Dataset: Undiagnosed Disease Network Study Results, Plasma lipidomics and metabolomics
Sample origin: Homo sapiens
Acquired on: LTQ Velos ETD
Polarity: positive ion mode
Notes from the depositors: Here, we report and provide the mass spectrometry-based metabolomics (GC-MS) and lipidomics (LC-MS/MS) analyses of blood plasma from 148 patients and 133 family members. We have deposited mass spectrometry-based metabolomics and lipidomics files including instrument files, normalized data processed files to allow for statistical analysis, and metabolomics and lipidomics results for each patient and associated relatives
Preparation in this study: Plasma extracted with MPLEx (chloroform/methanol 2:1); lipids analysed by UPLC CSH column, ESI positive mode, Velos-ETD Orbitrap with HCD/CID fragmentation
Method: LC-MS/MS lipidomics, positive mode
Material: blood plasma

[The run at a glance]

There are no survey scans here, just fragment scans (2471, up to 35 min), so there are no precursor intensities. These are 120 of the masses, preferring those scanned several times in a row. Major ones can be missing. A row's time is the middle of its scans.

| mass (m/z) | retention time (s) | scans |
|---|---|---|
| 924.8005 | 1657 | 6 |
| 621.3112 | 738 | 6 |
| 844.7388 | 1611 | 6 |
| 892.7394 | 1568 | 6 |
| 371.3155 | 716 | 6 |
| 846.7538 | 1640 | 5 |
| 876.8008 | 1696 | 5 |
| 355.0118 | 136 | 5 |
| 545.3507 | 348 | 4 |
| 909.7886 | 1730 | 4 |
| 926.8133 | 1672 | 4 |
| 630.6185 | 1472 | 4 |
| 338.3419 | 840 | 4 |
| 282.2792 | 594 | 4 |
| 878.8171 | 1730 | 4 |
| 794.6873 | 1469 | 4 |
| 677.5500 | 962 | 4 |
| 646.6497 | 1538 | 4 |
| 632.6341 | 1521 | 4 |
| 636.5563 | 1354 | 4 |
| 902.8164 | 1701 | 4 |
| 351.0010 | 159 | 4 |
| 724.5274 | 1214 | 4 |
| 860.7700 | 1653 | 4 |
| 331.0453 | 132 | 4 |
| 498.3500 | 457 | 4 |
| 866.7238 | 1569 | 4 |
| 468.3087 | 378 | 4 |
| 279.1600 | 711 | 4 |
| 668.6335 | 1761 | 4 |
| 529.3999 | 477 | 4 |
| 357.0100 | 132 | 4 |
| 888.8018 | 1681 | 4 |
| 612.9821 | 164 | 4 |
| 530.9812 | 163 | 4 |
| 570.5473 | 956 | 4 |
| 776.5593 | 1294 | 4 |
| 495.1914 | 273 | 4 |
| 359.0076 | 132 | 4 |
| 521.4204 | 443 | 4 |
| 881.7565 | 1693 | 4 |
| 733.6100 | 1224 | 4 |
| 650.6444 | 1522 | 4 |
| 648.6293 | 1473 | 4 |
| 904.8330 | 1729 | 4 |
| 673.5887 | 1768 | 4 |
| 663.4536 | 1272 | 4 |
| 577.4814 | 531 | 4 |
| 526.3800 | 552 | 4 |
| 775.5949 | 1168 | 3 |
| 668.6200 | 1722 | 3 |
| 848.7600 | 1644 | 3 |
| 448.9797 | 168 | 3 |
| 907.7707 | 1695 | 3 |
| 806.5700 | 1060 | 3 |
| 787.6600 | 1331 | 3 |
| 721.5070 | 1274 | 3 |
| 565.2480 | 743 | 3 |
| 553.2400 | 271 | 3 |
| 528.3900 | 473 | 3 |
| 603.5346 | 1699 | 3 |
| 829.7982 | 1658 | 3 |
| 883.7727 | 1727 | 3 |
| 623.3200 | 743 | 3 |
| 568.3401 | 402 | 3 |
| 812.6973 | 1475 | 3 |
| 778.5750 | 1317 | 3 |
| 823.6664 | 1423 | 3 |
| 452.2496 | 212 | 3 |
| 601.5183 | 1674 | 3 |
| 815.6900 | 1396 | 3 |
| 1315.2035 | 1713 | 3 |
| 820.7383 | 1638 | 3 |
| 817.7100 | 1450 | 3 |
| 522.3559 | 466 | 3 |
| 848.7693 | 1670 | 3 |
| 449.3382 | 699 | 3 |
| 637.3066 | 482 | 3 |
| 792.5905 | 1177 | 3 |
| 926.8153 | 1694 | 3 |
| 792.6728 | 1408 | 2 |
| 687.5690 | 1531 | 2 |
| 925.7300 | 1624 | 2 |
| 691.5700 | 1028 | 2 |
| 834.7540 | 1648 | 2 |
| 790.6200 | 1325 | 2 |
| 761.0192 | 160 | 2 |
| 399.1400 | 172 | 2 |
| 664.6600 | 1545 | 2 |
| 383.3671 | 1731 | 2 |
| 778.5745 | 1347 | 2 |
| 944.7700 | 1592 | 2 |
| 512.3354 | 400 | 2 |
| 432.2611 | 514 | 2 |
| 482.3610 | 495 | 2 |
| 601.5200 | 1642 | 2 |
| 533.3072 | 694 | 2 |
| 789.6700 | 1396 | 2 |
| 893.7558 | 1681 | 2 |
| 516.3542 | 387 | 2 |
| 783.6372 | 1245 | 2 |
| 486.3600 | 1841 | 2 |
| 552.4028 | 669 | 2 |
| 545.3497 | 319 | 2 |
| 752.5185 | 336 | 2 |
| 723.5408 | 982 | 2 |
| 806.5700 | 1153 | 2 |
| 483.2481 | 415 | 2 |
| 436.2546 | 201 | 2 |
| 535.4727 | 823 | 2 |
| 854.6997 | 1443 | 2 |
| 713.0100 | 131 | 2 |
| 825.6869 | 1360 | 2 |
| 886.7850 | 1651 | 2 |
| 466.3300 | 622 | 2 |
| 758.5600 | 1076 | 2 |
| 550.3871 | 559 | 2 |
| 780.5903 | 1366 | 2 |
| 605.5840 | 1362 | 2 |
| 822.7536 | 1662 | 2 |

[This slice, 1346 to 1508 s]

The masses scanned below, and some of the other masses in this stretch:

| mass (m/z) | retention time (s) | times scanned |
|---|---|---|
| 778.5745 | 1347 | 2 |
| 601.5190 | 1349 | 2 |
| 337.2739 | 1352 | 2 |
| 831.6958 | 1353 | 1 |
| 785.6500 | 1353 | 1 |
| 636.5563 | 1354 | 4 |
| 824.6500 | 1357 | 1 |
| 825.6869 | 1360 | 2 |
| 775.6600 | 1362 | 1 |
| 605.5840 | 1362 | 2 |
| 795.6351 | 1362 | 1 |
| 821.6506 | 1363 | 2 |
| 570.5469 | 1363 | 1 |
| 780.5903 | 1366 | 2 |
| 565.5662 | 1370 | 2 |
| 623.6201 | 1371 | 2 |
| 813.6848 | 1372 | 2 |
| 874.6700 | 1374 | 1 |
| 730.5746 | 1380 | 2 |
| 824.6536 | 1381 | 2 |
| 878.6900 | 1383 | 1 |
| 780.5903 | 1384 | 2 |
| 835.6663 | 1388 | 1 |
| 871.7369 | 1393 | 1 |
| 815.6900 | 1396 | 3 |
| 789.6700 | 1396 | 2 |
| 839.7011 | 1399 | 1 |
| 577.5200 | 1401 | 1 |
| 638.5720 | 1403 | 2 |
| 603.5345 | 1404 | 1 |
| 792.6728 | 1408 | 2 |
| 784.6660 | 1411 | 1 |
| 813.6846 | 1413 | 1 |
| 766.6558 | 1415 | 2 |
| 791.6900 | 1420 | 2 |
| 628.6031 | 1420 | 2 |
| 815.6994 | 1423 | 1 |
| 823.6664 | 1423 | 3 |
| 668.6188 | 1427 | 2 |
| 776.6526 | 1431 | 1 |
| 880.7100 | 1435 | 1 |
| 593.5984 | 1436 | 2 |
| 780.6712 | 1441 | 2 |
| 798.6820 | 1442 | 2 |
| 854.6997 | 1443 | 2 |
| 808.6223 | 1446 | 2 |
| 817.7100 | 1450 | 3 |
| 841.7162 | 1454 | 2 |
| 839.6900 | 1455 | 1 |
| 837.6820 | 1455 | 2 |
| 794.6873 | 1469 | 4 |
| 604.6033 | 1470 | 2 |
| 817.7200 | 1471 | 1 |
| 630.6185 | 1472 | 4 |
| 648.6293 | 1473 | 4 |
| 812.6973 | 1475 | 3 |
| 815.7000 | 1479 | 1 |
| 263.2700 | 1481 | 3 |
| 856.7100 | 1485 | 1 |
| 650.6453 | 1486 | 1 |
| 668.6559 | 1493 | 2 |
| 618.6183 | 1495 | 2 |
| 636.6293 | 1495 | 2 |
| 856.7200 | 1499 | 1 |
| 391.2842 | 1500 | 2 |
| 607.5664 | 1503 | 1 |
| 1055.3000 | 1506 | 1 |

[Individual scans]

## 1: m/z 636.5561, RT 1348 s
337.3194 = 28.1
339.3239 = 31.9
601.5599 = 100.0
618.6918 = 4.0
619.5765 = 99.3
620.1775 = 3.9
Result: Best ion formula, uncertain: C39H74NO5+. A better scan would help confirm this. Much of the strong signal is not assigned to this ion.

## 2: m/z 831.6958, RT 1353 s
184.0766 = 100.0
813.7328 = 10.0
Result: C47H96N2O7P+; most likely C47H95N2O7P as [M+H]+. No structure assigned.
Fragment ions:
184.0766: C12H10NO+

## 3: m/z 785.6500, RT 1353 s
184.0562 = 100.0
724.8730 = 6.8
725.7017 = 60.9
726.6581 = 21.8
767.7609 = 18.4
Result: Ion formula C45H90N2O6P+; adduct and structure open. A better scan would help confirm this. Much of the strong signal is not assigned to this ion.

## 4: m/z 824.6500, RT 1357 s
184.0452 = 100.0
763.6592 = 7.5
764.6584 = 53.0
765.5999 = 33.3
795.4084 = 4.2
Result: Best ion formula, uncertain: C48H91NO7P+. A better scan would help confirm this.

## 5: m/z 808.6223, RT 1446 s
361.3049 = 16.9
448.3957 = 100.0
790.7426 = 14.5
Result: Ion formula C47H87NO7P+; adduct and structure open. A better scan would help confirm this.

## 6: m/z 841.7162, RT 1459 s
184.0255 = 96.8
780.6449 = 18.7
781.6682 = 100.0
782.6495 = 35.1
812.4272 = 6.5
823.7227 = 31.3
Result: Probably SM 44:2;O2, C49H97N2O6P, as [M+H]+. A better scan would help confirm this.

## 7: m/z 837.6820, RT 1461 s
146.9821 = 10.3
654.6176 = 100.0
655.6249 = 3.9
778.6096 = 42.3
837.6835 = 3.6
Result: Probably SM 42:1;O2, C47H95N2O6P, as [M+Na]+.
Fragment ions:
146.9821: C2H5NaO4P+
778.6096: C44H86NNaO6P+ (loss of C3H9N)
837.6835: C47H95N2NaO6P+ (precursor)

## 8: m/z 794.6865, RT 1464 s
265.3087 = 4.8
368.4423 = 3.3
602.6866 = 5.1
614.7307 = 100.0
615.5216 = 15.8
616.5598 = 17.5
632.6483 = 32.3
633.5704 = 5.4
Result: Best ion formula, uncertain: C48H92NO7+. A better scan would help confirm this. Much of the strong signal is not assigned to this ion.

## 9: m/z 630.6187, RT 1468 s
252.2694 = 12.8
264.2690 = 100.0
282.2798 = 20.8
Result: Tentatively the lipid Cer 42:2;O2 (C42H81NO3, [M+H-H2O]+).
Fragment ions:
252.2694: C17H34N+
264.2690: C18H34N+
282.2798: C18H36NO+

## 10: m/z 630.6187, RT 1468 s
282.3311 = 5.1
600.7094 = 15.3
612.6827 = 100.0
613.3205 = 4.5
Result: Best ion formula, uncertain: C42H80NO2+. A better scan would help confirm this. Much of the strong signal is not assigned to this ion.

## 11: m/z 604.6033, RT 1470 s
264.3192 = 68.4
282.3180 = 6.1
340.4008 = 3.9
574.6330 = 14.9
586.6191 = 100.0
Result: Best ion formula, uncertain: C40H78NO2+. A better scan would help confirm this. Much of the strong signal is not assigned to this ion.

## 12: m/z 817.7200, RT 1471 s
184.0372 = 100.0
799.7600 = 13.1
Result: Best ion formula, uncertain: C47H98N2O6P+. A better scan would help confirm this.
Fragment ions:
184.0372: C4H11NO5P+

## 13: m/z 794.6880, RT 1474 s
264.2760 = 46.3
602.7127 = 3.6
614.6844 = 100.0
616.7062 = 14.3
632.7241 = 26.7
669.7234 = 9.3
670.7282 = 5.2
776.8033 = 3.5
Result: Ion formula C48H92NO7+; adduct and structure open. A better scan would help confirm this.

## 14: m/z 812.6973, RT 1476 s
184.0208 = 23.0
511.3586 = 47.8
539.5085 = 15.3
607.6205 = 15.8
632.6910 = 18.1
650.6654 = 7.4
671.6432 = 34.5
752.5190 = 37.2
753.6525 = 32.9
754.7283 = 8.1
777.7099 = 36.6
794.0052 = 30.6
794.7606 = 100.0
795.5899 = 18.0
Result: Ion formula C48H94NO8+; adduct and structure open. A better scan would help confirm this.

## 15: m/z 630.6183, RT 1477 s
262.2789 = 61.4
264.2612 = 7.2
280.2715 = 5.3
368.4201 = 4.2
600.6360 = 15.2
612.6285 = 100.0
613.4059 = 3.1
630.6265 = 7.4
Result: Likely inorganic or metal-containing ion.

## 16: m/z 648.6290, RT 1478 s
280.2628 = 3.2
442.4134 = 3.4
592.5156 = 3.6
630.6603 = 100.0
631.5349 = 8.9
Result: Elutes with scan 9, and together they fit one molecule, C42H81NO3, as [M+H-H2O]+ there and [M+H]+ here. So this ion is probably C42H82NO3+.

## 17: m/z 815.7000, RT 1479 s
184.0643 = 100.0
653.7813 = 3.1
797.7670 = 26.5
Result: Probably SM 42:1;O2, C47H95N2O6P, as [M+H]+.

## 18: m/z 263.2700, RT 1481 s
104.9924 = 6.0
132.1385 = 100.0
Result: Best ion formula, uncertain: C14H35N2O2+.
Fragment ions:
132.1385: C7H18NO+ (loss of C7H17NO)

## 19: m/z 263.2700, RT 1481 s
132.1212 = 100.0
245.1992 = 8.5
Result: Best ion formula, uncertain: C14H35N2O2+. A better scan would help confirm this. Much of the strong signal is not assigned to this ion.

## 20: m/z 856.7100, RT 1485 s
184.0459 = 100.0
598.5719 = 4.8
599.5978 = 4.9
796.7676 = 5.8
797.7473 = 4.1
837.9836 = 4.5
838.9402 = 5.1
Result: Best ion formula, uncertain: C50H99NO7P+. A better scan would help confirm this.

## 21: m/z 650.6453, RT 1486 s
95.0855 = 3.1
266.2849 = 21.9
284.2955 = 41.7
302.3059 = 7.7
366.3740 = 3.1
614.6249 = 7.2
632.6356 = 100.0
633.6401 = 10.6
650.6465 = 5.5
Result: Tentatively the lipid Cer 42:1;O2 (C42H83NO3, [M+H]+).
Fragment ions:
266.2849: C18H36N+
284.2955: C18H38NO+
302.3059: C18H40NO2+
614.6249: C42H80NO+ (loss of 2 H2O)
632.6356: C42H82NO2+ (loss of H2O)
650.6465: C42H84NO3+ (precursor)

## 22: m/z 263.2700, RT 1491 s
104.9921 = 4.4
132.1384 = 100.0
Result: Best ion formula, uncertain: C14H35N2O2+.
Fragment ions:
132.1384: C7H18NO+ (loss of C7H17NO)

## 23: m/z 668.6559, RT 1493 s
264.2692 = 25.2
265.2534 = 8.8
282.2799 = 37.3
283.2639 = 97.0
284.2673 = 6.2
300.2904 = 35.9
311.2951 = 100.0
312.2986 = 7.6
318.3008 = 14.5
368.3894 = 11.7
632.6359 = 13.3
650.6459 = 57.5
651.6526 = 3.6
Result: Probably Cer 42:0;O3, C42H85NO4, as [M+H]+.
Fragment ions:
264.2692: C18H34N+
265.2534: C18H33O+
282.2799: C18H36NO+
283.2639: C18H35O2+
300.2904: C18H38NO2+
311.2951: C20H39O2+
318.3008: C18H40NO3+
368.3894: C24H50NO+
632.6359: C42H82NO2+ (loss of 2 H2O)
650.6459: C42H84NO3+ (loss of H2O)

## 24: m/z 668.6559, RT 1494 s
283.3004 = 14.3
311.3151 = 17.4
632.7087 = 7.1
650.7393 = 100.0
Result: Best ion formula, uncertain: C42H86NO4+. Much of the strong signal is not assigned to this ion.

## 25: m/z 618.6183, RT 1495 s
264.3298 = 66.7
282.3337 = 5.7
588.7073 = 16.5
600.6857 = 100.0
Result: Likely inorganic or metal-containing ion. A better scan would help confirm this.

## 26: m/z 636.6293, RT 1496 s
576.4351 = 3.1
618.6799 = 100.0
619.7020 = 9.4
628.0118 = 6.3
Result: Ion formula C41H82NO3+; adduct and structure open. A better scan would help confirm this. Much of the strong signal is not assigned to this ion.

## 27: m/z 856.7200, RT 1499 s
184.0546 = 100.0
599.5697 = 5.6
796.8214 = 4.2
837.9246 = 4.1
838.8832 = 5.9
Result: Best ion formula, uncertain: C50H99NO7P+. A better scan would help confirm this. Much of the strong signal is not assigned to this ion.

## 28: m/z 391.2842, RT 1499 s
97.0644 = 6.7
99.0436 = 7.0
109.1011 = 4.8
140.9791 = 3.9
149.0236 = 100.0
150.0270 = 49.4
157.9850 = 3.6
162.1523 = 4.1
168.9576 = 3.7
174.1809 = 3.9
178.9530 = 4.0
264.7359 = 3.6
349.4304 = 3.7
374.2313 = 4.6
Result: C24H39O4+; most likely C24H38O4 as [M+H]+. No structure assigned. Likely class: Benzene and substituted derivatives.
Chance of each structure for C24H38O4 [M+H]+:
Dioctyl Phthalate, CCCCCCCCOC(=O)c1ccccc1C(=O)OCCCCCCCC: 6%
Diisooctyl phthalate, CC(C)CCCCCOC(=O)c1ccccc1C(=O)OCCCCCC(C)C: 5%
Di-n-2-propylpentylphthalate, CCCC(CCC)COC(=O)c1ccccc1C(=O)OCC(CCC)CCC: 4%
other: 85%
Fragment ions:
97.0644: C6H9O+
99.0436: C5H7O2+
109.1011: C8H13+
149.0236: C8H5O3+

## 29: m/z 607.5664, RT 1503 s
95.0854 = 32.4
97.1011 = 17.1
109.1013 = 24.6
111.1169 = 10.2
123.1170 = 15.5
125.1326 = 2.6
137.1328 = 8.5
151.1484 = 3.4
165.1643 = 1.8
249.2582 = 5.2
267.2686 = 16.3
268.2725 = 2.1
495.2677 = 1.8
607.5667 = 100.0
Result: Ion formula C39H75O4+; adduct and structure open. Likely class: Glycerolipids.
Fragment ions:
95.0854: C7H11+
97.1011: C7H13+
109.1013: C8H13+
111.1169: C8H15+
123.1170: C9H15+
125.1326: C9H17+
137.1328: C10H17+
151.1484: C11H19+
165.1643: C12H21+
249.2582: C18H33+
267.2686: C18H35O+
607.5667: C39H75O4+ (precursor)

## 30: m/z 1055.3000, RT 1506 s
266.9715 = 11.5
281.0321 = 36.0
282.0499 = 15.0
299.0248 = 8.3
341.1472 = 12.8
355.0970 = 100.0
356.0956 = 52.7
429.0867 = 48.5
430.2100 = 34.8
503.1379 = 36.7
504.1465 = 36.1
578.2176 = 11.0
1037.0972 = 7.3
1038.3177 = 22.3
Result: Likely siloxane background ion. A better scan would help confirm this.

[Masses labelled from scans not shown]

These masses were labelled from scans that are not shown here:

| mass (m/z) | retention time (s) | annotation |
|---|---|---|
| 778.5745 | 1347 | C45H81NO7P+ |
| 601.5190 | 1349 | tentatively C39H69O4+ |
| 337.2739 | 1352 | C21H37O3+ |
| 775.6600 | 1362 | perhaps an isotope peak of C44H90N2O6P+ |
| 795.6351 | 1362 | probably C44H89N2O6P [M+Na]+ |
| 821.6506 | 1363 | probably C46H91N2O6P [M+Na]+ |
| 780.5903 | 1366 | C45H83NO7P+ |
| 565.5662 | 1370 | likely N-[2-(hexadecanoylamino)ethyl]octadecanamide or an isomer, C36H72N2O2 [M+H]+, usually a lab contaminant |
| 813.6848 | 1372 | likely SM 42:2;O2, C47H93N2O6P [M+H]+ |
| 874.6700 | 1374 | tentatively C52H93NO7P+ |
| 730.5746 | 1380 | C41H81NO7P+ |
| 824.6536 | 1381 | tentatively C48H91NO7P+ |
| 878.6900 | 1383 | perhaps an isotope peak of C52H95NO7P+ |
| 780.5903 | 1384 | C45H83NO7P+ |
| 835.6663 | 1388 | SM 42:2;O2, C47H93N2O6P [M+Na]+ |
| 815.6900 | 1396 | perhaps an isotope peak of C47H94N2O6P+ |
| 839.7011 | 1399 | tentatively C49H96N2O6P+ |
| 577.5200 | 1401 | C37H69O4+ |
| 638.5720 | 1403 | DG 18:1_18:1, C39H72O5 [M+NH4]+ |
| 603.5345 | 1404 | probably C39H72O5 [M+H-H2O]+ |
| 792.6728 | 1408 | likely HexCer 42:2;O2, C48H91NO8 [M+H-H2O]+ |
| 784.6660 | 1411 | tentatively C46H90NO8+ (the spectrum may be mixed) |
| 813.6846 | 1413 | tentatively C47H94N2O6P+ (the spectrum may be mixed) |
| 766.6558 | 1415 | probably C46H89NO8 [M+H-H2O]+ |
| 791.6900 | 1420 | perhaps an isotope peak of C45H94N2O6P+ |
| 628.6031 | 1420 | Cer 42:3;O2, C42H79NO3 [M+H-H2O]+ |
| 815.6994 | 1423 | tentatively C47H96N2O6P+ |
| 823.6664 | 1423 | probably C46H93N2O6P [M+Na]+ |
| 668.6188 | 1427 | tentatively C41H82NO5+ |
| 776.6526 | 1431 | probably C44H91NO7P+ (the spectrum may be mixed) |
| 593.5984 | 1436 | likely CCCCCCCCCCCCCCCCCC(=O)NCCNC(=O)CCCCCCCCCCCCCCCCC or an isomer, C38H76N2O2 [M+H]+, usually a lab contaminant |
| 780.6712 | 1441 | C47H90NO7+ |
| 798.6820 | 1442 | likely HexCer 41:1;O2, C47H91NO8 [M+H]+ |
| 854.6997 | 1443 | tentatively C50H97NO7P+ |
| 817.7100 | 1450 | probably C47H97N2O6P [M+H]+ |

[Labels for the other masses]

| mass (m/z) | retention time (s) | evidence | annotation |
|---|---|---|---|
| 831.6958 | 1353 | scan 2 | probably C47H95N2O7P [M+H]+ |
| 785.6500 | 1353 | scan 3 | probably C45H90N2O6P+ (the spectrum may be mixed) |
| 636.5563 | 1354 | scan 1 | tentatively C39H74NO5+ (the spectrum may be mixed) |
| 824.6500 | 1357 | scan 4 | tentatively C48H91NO7P+ |
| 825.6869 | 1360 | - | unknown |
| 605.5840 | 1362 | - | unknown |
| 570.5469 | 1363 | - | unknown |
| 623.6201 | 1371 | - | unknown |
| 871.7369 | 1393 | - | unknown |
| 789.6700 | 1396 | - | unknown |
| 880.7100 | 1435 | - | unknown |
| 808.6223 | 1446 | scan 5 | probably C47H87NO7P+ |
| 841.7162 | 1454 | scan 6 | likely SM 44:2;O2, C49H97N2O6P [M+H]+ |
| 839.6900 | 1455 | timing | probably [M+Na]+ of the molecule that gives 817.7100 (C47H97N2O6P) |
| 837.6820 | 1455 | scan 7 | likely SM 42:1;O2, C47H95N2O6P [M+Na]+ |
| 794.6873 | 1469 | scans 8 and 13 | tentatively C48H92NO7+ (the spectrum may be mixed) |
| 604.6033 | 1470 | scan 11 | tentatively C40H78NO2+ (the spectrum may be mixed) |
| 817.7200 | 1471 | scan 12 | tentatively C47H98N2O6P+ |
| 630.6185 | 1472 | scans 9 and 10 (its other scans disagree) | tentatively Cer 42:2;O2, C42H81NO3 [M+H-H2O]+ |
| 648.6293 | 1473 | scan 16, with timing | probably [M+H]+ of the molecule that gives 630.6185 (tentatively Cer 42:2;O2) |
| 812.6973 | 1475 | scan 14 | probably C48H94NO8+ |
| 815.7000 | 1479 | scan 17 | likely SM 42:1;O2, C47H95N2O6P [M+H]+ |
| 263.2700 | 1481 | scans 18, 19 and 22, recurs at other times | tentatively C14H35N2O2+ (perhaps background, or a peak's tail) |
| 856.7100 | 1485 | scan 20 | tentatively C50H99NO7P+ |
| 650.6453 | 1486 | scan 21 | tentatively Cer 42:1;O2, C42H83NO3 [M+H]+ |
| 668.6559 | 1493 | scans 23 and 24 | likely Cer 42:0;O3, C42H85NO4 [M+H]+ |
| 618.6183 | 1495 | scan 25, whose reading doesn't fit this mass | unknown |
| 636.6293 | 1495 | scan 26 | probably C41H82NO3+ (the spectrum may be mixed) |
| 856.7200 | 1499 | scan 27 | tentatively C50H99NO7P+ (the spectrum may be mixed) |
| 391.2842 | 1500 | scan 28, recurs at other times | probably C24H38O4 [M+H]+ (perhaps background, or a peak's tail) |
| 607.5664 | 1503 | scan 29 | C39H75O4+ |
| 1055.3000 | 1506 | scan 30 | probably a siloxane background ion |

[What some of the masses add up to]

- At 1450 s, 2 masses probably come from one molecule, C47H97N2O6P: 817.7100 [M+H]+ and 839.6900 [M+Na]+.
- At 1472 s, 2 masses probably come from one molecule, tentatively Cer 42:2;O2 (C42H81NO3): 630.6185 [M+H-H2O]+ and 648.6293 [M+H]+.